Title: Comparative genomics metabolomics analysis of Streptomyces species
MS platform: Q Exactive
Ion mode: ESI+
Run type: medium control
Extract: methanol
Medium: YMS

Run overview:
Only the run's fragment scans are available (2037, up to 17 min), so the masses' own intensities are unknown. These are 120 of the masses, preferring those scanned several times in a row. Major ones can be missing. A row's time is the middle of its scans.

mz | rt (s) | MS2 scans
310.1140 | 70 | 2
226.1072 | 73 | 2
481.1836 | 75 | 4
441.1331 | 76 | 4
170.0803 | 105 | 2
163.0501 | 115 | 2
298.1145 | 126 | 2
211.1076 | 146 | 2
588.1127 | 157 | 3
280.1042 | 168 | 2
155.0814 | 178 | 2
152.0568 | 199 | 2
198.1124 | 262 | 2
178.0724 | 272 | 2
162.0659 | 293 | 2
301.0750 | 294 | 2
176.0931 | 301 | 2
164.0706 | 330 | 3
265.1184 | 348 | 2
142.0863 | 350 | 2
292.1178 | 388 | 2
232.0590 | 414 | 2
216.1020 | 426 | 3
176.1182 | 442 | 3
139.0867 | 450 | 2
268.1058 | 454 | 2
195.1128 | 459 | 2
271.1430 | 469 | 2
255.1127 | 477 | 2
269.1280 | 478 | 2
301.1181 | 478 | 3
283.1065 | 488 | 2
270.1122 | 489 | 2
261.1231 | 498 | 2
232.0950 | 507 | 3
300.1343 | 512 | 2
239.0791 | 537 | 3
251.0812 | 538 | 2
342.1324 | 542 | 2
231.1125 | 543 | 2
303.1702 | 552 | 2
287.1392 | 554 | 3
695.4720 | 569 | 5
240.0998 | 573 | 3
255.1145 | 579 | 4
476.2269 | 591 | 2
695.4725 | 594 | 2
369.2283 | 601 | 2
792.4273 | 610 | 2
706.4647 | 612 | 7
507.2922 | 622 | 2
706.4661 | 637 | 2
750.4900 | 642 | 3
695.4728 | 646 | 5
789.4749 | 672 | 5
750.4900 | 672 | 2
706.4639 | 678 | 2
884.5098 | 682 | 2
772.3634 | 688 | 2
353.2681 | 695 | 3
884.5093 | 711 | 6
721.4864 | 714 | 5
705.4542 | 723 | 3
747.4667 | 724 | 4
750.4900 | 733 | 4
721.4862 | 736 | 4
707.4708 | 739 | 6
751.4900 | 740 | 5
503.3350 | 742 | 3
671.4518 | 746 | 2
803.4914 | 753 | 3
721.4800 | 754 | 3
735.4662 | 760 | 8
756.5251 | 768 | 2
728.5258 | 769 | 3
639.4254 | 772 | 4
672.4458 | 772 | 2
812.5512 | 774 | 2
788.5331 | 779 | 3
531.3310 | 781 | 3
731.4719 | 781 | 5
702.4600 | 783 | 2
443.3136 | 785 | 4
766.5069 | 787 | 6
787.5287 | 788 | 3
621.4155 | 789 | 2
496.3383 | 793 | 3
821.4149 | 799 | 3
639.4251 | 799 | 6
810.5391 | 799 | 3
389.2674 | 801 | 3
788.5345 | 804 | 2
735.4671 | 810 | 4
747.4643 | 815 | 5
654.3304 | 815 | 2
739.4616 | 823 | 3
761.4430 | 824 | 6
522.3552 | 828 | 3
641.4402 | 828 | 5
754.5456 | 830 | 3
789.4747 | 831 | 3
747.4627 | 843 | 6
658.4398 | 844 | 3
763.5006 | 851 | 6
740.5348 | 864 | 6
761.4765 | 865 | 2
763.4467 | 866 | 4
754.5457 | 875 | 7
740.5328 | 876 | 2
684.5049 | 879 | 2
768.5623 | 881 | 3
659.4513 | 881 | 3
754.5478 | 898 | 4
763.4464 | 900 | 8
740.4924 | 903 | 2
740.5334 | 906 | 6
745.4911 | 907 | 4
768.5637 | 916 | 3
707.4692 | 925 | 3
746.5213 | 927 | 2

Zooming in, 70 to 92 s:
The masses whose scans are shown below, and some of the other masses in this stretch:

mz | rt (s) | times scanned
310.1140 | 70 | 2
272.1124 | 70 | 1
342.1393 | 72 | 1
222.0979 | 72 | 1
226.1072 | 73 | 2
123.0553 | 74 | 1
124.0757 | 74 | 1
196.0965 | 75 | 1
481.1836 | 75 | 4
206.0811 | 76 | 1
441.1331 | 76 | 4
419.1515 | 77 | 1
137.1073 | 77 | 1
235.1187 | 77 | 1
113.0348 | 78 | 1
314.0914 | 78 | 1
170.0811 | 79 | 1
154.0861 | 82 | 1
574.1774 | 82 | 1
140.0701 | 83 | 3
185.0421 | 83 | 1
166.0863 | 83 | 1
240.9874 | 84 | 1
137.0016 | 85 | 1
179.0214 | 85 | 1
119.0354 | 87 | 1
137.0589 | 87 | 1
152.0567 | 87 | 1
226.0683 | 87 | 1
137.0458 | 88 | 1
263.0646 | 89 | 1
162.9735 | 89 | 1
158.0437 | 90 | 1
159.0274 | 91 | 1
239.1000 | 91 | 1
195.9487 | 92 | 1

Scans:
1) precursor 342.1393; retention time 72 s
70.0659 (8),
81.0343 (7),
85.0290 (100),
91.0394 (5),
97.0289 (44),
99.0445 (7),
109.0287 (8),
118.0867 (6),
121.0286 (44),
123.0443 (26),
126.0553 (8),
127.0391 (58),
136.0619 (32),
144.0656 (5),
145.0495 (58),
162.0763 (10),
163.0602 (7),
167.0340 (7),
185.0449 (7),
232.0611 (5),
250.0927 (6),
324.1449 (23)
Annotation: Ion C12H24NO10+, likely [M+NH4]+ of C12H20O10; structure open.
Annotated peaks:
250.0927 C9H16NO7+ (C3H8O3 lost)
185.0449 C8H9O5+
167.0340 C8H7O4+
163.0602 C6H11O5+
162.0763 C6H12NO4+
145.0495 C6H9O4+
127.0391 C6H7O3+
123.0443 C7H7O2+
121.0286 C7H5O2+
109.0287 C6H5O2+
99.0445 C5H7O2+
97.0289 C5H5O2+
91.0394 C3H7O3+
85.0290 C4H5O2+
81.0343 C5H5O+
Chance of each structure for C12H20O10 [M+NH4]+:
0.11 bis-fructose 2',1:2,1'-dianhydride, OCC1OC2(COC3(CO2)OC(CO)C(O)C3O)C(O)C1O
0.10 OCC1OC(O)C(O)C(O)C1OC1OC2COC(C2O)C1O
0.10 OCC1OC2OCC3(OCC(O)C(O)C3O)OC2C(O)C1O
0.10 OCC1OC2OC3C(OC(CO)C(O)C3O)OC2C(O)C1O
0.09 OCC1OC2OCC3(OC(CO)C(O)C3O)OC2C(O)C1O
0.50 not listed

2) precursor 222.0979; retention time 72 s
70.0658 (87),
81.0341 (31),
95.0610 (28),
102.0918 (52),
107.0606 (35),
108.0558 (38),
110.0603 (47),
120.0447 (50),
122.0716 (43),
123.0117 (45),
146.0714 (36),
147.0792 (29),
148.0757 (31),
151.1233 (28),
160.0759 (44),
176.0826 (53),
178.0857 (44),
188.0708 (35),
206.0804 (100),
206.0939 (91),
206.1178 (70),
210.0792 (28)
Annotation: Ion formula probably C8H16NO6+. This scan alone may not settle the call. Much of the strong signal is not assigned to this ion.

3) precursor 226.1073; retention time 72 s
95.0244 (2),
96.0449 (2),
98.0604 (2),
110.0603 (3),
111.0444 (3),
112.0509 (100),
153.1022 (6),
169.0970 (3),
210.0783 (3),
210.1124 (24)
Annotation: By mass alone: 153.1022 C8H13N2O+. No formula scored well. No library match.

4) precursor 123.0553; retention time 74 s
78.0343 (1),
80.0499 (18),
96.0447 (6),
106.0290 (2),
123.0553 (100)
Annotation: Likely Nicotinamide, NC(=O)c1cccnc1 (C6H6N2O, [M+H]+). Likely class: Pyridines and derivatives.
Annotated peaks:
123.0553 precursor
106.0290 C6H4NO+ (NH3 lost)
96.0447 C5H6NO+ (HCN lost)
80.0499 C5H6N+ (HNCO lost)
78.0343 C5H4N+ (CH3NO lost)
Chance of each structure for C6H6N2O [M+H]+:
0.89 Nicotinamide, NC(=O)c1cccnc1
0.11 not listed

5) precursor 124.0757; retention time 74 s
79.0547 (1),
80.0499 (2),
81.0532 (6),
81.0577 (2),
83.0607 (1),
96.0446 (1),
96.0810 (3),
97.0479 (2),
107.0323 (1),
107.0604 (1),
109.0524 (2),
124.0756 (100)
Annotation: Ion C7H10NO+, likely [M+H]+ of C7H9NO; structure open. Likely class: Pyridines and derivatives.
Annotated peaks:
124.0756 precursor
109.0524 C6H7NO+•
96.0810 C6H10N+ (CO lost)
96.0446 C5H6NO+ (C2H4 lost)
80.0499 C5H6N+ (C2H4O lost)
79.0547 C6H7+ (CH3NO lost)

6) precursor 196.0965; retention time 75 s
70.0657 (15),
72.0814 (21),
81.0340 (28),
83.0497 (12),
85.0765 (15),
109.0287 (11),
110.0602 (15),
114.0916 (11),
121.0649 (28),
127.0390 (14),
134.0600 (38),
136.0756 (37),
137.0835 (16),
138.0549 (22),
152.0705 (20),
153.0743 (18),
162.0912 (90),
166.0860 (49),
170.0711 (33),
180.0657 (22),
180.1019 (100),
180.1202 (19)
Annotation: The ion is C10H14NO3+.
Annotated peaks:
180.0657 C9H10NO3+ (CH4 lost)
166.0860 C9H12NO2+ (CH2O lost)
152.0705 C8H10NO2+ (C2H4O lost)
138.0549 C7H8NO2+ (C3H6O lost)
137.0835 C8H11NO+•
136.0756 C8H10NO+ (C2H4O2 lost)
134.0600 C8H8NO+ (C2H6O2 lost)
127.0390 C6H7O3+ (C4H7N lost)
121.0649 C8H9O+ (C2H5NO2 lost)
114.0916 C6H12NO+ (C4H2O2 lost)
110.0602 C6H8NO+ (C4H6O2 lost)
109.0287 C6H5O2+ (C4H9NO lost)
83.0497 C5H7O+
81.0340 C5H5O+
72.0814 C4H10N+
70.0657 C4H8N+

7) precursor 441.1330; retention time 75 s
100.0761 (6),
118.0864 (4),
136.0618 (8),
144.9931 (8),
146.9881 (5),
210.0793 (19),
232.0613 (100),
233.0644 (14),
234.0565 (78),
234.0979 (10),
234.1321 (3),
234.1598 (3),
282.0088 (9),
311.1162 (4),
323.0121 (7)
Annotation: Ion formula probably C14H30N2NaO8S2+. Likely class: Oxazinanes.
Annotated peaks:
282.0088 C6H13NNaO6S2+
210.0793 C7H16NO4S+
144.9931 C3H6NaO3S+
118.0864 C5H12NO2+
100.0761 C5H10NO+

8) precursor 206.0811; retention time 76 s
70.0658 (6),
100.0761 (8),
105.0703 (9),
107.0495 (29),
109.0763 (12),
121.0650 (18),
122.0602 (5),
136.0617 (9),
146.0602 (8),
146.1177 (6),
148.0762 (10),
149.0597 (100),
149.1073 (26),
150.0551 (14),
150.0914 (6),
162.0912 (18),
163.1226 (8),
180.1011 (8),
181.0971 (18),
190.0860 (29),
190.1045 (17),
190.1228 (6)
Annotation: Ion C11H12NO3+, likely [M+H]+ of C11H11NO3; structure open.
Annotated peaks:
162.0912 C10H12NO+ (CO2 lost)
150.0914 C9H12NO+ (C2O2 lost)
150.0551 C8H8NO2+ (C3H4O lost)
149.0597 C9H9O2+ (C2H3NO lost)
148.0762 C9H10NO+ (C2H2O2 lost)
146.0602 C9H8NO+ (C2H4O2 lost)
122.0602 C7H8NO+ (C4H4O2 lost)
121.0650 C8H9O+ (C3H3NO2 lost)
107.0495 C7H7O+ (C4H5NO2 lost)
105.0703 C8H9+
70.0658 C4H8N+

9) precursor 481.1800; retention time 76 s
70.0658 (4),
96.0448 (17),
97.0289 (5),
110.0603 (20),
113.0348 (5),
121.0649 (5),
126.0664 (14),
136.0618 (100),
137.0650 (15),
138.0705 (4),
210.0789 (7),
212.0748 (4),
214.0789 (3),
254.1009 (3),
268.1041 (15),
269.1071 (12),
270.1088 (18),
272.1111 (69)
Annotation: By mass alone: 136.0618 C5H6N5+, 126.0664 C5H8N3O+, 113.0348 C4H5N2O2+, 110.0603 C6H8NO+, 96.0448 C5H6NO+. Commonly read as 136.0618 (protonated adenine), though other structures fit. No formula scored well. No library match.

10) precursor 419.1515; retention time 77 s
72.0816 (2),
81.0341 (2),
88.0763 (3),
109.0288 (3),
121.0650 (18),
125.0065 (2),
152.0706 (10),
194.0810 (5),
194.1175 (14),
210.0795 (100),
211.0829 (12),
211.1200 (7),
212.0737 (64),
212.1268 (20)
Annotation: The ion is C14H31N2O8S2+. Likely class: Oxazinanes.
Annotated peaks:
212.0737 C10H14NO2S+
210.0795 C7H16NO4S+
194.1175 C11H16NO2+
194.0810 C10H12NO3+
152.0706 C8H10NO2+
121.0650 C8H9O+

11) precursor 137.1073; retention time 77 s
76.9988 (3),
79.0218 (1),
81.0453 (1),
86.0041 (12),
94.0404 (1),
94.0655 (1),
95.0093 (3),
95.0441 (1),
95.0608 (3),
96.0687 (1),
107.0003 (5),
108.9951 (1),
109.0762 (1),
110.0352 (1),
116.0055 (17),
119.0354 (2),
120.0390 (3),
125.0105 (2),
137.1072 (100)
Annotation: Ion C8H13N2+, likely [M+H]+ of C8H12N2; structure open.

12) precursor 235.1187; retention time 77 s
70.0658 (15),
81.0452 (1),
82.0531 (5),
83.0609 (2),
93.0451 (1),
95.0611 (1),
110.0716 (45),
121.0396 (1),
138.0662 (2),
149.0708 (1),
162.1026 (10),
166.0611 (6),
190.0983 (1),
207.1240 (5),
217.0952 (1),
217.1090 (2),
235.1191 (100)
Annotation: The ion is C11H15N4O2+. Likely class: Carboxylic acids and derivatives.
Annotated peaks:
235.1191 precursor
217.1090 C11H13N4O+ (H2O lost)
207.1240 C10H15N4O+ (CO lost)
166.0611 C7H8N3O2+ (C4H7N lost)
162.1026 C9H12N3+ (C2H3NO2 lost)
138.0662 C6H8N3O+ (C5H7NO lost)
110.0716 C5H8N3+
83.0609 C4H7N2+
70.0658 C4H8N+

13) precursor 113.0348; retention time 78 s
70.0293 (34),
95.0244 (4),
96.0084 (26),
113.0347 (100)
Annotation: Likely Uracil, O=c1cc[nH]c(=O)[nH]1 (C4H4N2O2, [M+H]+). Likely class: Diazines.
Annotated peaks:
113.0347 precursor
96.0084 C4H2NO2+ (NH3 lost)
95.0244 C4H3N2O+ (H2O lost)
70.0293 C3H4NO+ (HNCO lost)
Chance of each structure for C4H4N2O2 [M+H]+:
0.80 Uracil, O=c1cc[nH]c(=O)[nH]1
0.20 not listed

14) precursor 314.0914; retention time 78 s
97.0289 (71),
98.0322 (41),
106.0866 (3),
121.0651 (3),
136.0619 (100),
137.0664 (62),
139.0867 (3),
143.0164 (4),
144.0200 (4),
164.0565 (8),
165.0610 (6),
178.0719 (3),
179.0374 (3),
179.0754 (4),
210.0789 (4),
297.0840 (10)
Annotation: Likely 5'-Deoxy-5'-(methylsulfinyl)adenosine, C[S+]([O-])CC1OC(n2cnc3c(N)ncnc32)C(O)C1O or a close isomer (C11H15N5O4S, [M+H]+). Likely class: 5'-deoxyribonucleosides.
Annotated peaks:
164.0565 C6H6N5O+
136.0619 C5H6N5+
97.0289 C5H5O2+
Chance of each structure for C11H15N5O4S [M+H]+:
0.36 5'-Deoxy-5'-(methylsulfinyl)adenosine, C[S+]([O-])CC1OC(n2cnc3c(N)ncnc32)C(O)C1O
0.64 not listed

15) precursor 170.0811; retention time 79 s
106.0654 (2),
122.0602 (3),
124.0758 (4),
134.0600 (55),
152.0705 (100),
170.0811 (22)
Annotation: [M+H]+ of C8H11NO3: pyridoxine, Cc1ncc(CO)c(CO)c1O. Likely class: Pyridines and derivatives.
Annotated peaks:
170.0811 precursor
152.0705 C8H10NO2+ (H2O lost)
134.0600 C8H8NO+ (2 H2O lost)
Chance of each structure for C8H11NO3 [M+H]+:
0.90 pyridoxine, Cc1ncc(CO)c(CO)c1O
0.10 not listed

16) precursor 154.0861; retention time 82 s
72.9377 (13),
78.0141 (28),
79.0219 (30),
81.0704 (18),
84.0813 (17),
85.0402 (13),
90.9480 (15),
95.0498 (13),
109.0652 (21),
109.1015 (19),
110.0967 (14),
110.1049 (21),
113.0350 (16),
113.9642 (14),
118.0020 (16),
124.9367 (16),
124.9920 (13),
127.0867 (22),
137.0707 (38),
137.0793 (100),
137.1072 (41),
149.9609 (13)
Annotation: Ion formula probably C8H12NO2+. Much of the strong signal is not assigned to this ion.

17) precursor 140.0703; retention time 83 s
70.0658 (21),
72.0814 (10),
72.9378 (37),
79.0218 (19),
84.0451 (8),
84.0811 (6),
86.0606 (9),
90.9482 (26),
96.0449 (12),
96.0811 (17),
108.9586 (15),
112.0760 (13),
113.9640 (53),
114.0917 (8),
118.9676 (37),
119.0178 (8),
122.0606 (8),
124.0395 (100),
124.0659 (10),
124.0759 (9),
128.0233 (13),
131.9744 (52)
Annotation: Ion formula probably C7H10NO2+. Much of the strong signal is not assigned to this ion.

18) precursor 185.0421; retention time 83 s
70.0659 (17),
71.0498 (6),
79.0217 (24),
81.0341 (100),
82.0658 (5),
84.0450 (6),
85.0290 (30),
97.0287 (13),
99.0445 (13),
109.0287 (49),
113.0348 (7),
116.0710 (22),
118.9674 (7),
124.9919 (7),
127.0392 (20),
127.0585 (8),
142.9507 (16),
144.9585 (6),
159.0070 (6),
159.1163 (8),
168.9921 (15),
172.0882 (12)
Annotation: By mass alone: 113.0348 C4H5N2O2+, 99.0445 C5H7O2+, 85.0290 C4H5O2+, 71.0498 C4H7O+. No formula scored well. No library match.

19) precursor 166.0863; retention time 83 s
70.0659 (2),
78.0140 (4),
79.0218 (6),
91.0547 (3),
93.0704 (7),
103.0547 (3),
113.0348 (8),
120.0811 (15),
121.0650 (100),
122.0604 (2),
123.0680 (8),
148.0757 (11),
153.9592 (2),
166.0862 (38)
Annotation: Ion C9H12NO2+, likely [M+H]+ of C9H11NO2; structure open.
Annotated peaks:
166.0862 precursor
148.0757 C9H10NO+ (H2O lost)
121.0650 C8H9O+ (CH3NO lost)
120.0811 C8H10N+ (CH2O2 lost)
93.0704 C7H9+ (C2H3NO2 lost)

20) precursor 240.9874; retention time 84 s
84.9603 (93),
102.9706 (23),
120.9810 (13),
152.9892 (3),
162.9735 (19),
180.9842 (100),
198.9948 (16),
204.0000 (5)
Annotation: Likely inorganic or metal-containing ion.

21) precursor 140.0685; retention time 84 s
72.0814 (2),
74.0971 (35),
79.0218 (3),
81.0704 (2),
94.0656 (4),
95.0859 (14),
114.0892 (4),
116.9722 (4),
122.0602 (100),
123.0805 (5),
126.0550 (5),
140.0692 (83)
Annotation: No formula scored well. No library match.

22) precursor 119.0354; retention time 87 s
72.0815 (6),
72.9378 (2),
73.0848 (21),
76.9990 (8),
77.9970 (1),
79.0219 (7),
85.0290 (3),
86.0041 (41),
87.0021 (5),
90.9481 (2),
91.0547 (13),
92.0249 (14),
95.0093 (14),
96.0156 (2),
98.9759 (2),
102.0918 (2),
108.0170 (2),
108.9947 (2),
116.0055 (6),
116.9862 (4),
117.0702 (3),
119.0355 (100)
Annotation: Ion formula probably C5H3N4+. Another ion of the same compound would help confirm this.

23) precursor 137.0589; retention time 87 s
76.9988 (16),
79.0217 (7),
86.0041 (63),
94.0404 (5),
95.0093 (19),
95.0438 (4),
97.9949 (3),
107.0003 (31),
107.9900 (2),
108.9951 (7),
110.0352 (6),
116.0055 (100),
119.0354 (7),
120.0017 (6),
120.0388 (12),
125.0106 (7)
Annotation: By mass alone: 110.0352 C4H4N3O+. No formula scored well. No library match.

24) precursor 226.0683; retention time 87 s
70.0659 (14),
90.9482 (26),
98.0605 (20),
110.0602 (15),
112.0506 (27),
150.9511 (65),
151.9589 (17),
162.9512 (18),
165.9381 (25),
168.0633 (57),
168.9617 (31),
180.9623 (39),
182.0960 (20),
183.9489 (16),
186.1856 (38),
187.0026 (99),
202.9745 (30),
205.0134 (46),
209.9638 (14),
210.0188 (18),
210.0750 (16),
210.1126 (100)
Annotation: Ion formula probably C8H13NNaO5+. Another ion of the same compound would help confirm this. Much of the strong signal is not assigned to this ion.

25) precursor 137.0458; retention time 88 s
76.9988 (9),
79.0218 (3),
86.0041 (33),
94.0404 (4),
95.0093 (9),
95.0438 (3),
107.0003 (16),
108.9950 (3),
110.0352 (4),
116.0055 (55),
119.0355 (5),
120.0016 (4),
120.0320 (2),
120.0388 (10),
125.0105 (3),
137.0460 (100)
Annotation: Ion C5H5N4O+, likely [M+H]+ of C5H4N4O; structure open.

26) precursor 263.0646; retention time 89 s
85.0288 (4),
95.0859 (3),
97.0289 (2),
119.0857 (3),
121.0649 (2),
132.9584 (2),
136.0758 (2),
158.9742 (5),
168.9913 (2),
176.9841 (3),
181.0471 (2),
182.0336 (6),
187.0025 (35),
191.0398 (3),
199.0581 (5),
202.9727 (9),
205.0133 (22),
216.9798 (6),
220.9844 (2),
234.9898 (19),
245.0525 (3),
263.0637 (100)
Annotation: By mass alone: 136.0758 C8H10NO+, 121.0649 C8H9O+, 97.0289 C5H5O2+, 85.0288 C4H5O2+. No formula scored well. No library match.

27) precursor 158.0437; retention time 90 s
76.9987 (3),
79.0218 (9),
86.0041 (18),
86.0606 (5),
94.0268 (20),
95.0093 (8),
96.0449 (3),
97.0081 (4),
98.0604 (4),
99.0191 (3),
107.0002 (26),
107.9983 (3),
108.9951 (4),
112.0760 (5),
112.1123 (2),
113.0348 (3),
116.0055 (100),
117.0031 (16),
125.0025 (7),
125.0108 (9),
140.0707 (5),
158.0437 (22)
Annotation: Ion formula probably C5H5N5Na+. Another ion of the same compound would help confirm this. Much of the strong signal is not assigned to this ion.

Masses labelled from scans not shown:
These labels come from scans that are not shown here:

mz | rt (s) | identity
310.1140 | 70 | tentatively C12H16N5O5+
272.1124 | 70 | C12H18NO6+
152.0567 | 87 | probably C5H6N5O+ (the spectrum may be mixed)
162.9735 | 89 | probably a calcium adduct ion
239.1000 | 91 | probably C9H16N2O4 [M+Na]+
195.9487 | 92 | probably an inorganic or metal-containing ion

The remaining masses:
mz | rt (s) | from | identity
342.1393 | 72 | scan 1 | probably C12H20O10 [M+NH4]+
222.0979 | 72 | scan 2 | tentatively C8H16NO6+ (the spectrum may be mixed)
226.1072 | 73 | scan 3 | unlabelled
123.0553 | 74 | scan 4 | likely Nicotinamide, C6H6N2O [M+H]+
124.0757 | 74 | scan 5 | probably C7H9NO [M+H]+
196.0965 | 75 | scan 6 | C10H14NO3+
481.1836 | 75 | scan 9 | unlabelled
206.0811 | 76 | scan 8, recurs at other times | probably C11H11NO3 [M+H]+ (perhaps background, or a peak's tail)
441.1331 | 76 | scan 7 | tentatively C14H30N2NaO8S2+
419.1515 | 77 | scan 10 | C14H31N2O8S2+
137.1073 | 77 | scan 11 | probably C8H12N2 [M+H]+
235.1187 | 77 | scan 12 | C11H15N4O2+
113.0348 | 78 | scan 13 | likely Uracil, C4H4N2O2 [M+H]+
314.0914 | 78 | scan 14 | likely 5'-Deoxy-5'-(methylsulfinyl)adenosine or an isomer, C11H15N5O4S [M+H]+
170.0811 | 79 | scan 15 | pyridoxine, C8H11NO3 [M+H]+
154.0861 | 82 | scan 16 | tentatively C8H12NO2+ (the spectrum may be mixed)
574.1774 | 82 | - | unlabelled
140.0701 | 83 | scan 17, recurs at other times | tentatively C7H10NO2+ (the spectrum may be mixed) (perhaps background, or a peak's tail)
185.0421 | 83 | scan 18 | unlabelled
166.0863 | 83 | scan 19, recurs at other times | probably C9H11NO2 [M+H]+ (perhaps background, or a peak's tail)
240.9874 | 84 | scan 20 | probably an inorganic or metal-containing ion
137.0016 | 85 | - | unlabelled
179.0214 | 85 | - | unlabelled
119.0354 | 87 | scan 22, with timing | probably [M+H-H2O]+ of the molecule that gives 137.0458 (C5H4N4O)
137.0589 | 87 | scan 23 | unlabelled
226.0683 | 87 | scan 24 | tentatively C8H13NNaO5+ (the spectrum may be mixed)
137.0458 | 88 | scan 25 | probably C5H4N4O [M+H]+
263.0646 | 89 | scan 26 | unlabelled
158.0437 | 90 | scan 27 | tentatively C5H5N5Na+ (the spectrum may be mixed)
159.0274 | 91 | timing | probably [M+Na]+ of the molecule that gives 137.0458 (C5H4N4O)

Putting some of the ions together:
- At 88 s, 3 masses probably come from one molecule, C5H4N4O: 137.0458 [M+H]+, 159.0274 [M+Na]+ and 119.0354 [M+H-H2O]+.